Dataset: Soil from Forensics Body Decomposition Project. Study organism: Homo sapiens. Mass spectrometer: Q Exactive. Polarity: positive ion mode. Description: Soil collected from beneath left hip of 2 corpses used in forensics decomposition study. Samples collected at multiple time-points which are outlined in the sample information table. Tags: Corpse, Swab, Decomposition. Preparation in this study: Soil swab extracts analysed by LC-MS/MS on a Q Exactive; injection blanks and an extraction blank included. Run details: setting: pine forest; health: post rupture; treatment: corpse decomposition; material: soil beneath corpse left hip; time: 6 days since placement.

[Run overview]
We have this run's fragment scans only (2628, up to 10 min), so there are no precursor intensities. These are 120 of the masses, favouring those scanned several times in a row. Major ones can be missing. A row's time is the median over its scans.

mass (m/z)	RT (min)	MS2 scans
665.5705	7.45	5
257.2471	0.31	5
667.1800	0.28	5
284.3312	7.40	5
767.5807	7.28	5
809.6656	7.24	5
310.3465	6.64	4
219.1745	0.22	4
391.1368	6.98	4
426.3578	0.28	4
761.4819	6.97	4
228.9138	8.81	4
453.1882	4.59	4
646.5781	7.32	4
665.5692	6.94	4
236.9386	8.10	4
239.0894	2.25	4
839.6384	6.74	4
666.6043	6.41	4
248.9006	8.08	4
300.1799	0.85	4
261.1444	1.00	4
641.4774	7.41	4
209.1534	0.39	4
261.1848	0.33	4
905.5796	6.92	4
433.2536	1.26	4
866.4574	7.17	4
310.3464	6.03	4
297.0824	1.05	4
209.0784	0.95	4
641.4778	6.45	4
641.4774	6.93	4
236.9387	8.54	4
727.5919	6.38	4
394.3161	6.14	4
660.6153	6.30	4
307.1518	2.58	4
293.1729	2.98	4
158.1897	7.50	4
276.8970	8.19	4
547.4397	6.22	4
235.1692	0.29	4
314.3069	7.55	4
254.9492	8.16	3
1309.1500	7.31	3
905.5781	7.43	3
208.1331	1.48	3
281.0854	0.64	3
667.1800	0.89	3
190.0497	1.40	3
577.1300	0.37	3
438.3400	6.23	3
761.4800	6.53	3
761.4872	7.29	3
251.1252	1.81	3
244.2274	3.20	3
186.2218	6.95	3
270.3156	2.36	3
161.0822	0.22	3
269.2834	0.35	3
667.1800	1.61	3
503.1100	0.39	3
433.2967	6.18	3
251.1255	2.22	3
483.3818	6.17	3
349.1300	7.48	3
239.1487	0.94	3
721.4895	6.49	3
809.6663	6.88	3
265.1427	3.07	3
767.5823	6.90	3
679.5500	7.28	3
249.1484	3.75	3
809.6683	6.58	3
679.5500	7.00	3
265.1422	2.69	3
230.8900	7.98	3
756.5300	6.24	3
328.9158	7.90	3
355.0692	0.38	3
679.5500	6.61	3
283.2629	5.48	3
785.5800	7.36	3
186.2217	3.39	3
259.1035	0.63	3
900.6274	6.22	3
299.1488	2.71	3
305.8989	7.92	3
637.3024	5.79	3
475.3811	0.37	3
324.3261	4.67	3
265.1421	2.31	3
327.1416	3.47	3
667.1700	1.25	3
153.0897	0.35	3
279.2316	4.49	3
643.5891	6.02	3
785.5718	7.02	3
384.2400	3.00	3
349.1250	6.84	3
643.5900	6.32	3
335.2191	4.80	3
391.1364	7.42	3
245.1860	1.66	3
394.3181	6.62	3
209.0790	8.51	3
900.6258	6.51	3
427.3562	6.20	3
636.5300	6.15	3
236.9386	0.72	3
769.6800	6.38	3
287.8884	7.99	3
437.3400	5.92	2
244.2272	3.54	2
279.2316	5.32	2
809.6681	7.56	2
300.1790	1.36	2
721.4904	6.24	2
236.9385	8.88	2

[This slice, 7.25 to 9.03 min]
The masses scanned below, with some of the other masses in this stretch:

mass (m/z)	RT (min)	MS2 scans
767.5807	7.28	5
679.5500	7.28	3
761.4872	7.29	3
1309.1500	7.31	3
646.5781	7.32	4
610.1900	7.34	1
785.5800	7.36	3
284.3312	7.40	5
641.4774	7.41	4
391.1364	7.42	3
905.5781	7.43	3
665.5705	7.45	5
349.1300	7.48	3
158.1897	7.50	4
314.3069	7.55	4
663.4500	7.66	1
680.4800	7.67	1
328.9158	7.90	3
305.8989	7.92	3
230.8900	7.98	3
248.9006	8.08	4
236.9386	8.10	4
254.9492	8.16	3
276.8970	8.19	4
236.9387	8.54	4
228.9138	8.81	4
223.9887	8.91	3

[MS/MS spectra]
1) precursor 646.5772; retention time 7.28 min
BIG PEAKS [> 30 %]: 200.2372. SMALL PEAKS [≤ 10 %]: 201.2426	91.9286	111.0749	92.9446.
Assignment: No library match. Ranked ion formulas (unconfirmed): C41H76NO4+, score 0.44.

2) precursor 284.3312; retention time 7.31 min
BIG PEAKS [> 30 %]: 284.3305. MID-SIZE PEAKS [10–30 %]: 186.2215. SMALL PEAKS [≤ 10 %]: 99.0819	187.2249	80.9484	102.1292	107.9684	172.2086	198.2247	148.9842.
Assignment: Best ion formula, uncertain: C19H42N+. The call may need more than this one scan. Confidence 0.68.
Annotated peaks: 186.2215 = C12H28N+ (loss of C7H14) | 284.3305 = C19H42N+ precursor

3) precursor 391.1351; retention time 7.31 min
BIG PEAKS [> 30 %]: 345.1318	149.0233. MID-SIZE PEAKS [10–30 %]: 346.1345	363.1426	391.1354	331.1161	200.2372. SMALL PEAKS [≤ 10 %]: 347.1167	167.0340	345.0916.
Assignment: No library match. No formula scored well. Precursor loses CO to 363.1426, CH2O2 to 345.1318, C2H4O2 to 331.1161.

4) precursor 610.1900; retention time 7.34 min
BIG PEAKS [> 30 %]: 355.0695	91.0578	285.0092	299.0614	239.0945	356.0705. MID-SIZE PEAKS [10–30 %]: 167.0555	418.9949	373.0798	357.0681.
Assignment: Reads as siloxane background ion. Confidence 0.95.

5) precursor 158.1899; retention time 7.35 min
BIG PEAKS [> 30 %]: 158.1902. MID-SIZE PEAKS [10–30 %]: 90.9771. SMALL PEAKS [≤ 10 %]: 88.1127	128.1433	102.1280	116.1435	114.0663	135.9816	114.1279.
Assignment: Best ion formula, uncertain: C10H24N+. The call may need more than this one scan.

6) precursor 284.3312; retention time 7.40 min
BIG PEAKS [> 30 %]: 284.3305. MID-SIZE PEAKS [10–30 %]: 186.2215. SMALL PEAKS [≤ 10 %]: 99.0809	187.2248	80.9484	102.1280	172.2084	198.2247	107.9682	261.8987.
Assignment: Best ion formula, uncertain: C19H42N+. The call may need more than this one scan. Confidence 0.68.
Annotated peaks: 102.1280 = C6H16N+ (loss of C13H26) | 186.2215 = C12H28N+ (loss of C7H14) | 284.3305 = C19H42N+ precursor

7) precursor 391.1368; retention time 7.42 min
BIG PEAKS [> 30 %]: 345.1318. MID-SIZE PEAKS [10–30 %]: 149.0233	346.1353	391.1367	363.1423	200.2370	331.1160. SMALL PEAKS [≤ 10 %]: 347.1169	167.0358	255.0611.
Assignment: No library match. No formula scored well. Precursor loses CO to 363.1423, CH2O2 to 345.1318, C2H4O2 to 331.1160.

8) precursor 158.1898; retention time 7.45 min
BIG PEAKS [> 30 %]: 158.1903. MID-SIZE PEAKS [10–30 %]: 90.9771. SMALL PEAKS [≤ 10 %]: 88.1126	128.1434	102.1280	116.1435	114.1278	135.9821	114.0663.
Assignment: Best ion formula, uncertain: C10H24N+. The call may need more than this one scan.

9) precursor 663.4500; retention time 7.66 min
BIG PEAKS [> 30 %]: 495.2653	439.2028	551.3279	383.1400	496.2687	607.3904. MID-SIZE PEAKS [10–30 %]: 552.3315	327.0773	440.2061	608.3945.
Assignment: [M+H]+ of Tris(2,4-di-tert-butylphenyl)phosphate (C42H63O4P); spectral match. CC(C)(C)c1ccc(OP(=O)(Oc2ccc(C(C)(C)C)cc2C(C)(C)C)Oc2ccc(C(C)(C)C)cc2C(C)(C)C)c(C(C)(C)C)c1. Belongs to Organic acids and derivatives > Organic phosphoric acids and derivatives.
Annotated peaks: 327.0773 = C18H16O4P+ | 383.1400 = C22H24O4P+ | 439.2028 = C26H32O4P+ | 495.2653 = C30H40O4P+ (loss of C12H24) | 551.3279 = C34H48O4P+ (loss of C8H16) | 607.3904 = C38H56O4P+ (loss of C4H8)

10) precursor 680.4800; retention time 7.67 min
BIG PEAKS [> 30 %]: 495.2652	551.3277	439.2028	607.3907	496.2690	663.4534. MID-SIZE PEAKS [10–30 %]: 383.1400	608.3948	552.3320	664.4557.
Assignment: Comes out with scan 9, and together they fit one molecule, C42H63O4P, as [M+H]+ there and [M+NH4]+ here. [M+NH4]+ of C42H63O4P, probably Tris(2,4-di-tert-butylphenyl)phosphate, CC(C)(C)c1ccc(OP(=O)(Oc2ccc(C(C)(C)C)cc2C(C)(C)C)Oc2ccc(C(C)(C)C)cc2C(C)(C)C)c(C(C)(C)C)c1. Confidence 0.85. Likely class: Organic phosphoric acids and derivatives.
Annotated peaks: 383.1400 = C22H24O4P+ | 439.2028 = C26H32O4P+ | 495.2652 = C30H40O4P+ (loss of C12H27N) | 551.3277 = C34H48O4P+ (loss of C8H19N) | 607.3907 = C38H56O4P+ (loss of C4H11N) | 663.4534 = C42H64O4P+ (loss of NH3)
Candidates for C42H63O4P [M+NH4]+, with the chance of each: 0.85 Tris(2,4-di-tert-butylphenyl)phosphate, CC(C)(C)c1ccc(OP(=O)(Oc2ccc(C(C)(C)C)cc2C(C)(C)C)Oc2ccc(C(C)(C)C)cc2C(C)(C)C)c(C(C)(C)C)c1 | 0.15 other

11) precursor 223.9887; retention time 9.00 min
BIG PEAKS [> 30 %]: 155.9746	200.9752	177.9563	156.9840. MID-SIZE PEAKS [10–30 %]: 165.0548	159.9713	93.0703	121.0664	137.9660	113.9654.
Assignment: Reads as inorganic or metal-containing ion. Confidence 0.80.

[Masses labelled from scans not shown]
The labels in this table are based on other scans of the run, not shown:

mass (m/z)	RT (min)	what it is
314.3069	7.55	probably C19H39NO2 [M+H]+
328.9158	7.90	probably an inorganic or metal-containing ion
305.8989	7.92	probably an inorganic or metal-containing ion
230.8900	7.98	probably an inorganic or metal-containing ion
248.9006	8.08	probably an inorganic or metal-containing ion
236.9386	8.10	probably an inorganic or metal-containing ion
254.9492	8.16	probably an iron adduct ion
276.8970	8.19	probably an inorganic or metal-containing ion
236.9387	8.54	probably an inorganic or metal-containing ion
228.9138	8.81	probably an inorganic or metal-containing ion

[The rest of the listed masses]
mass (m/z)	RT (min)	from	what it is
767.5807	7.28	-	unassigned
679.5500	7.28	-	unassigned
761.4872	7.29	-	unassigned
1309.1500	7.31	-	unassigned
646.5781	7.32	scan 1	unassigned
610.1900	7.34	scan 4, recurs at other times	probably a siloxane background ion (perhaps background, or a peak's tail)
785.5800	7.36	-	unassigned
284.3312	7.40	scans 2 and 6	tentatively C19H42N+
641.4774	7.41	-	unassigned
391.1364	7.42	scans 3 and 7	unassigned
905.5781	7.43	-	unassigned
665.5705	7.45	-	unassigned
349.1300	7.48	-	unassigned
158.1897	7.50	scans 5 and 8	tentatively C10H24N+
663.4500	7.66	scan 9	putatively Tris(2,4-di-tert-butylphenyl)phosphate, C42H63O4P [M+H]+, usually a lab contaminant
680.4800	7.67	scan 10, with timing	probably [M+NH4]+ of the molecule that gives 663.4500 (putatively Tris(2,4-di-tert-butylphenyl)phosphate), usually a lab contaminant
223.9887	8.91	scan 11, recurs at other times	probably an inorganic or metal-containing ion (perhaps background, or a peak's tail)

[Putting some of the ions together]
- At 7.66 min, 2 masses probably come from one molecule, putatively Tris(2,4-di-tert-butylphenyl)phosphate (C42H63O4P), usually a lab contaminant: 663.4500 [M+H]+ and 680.4800 [M+NH4]+.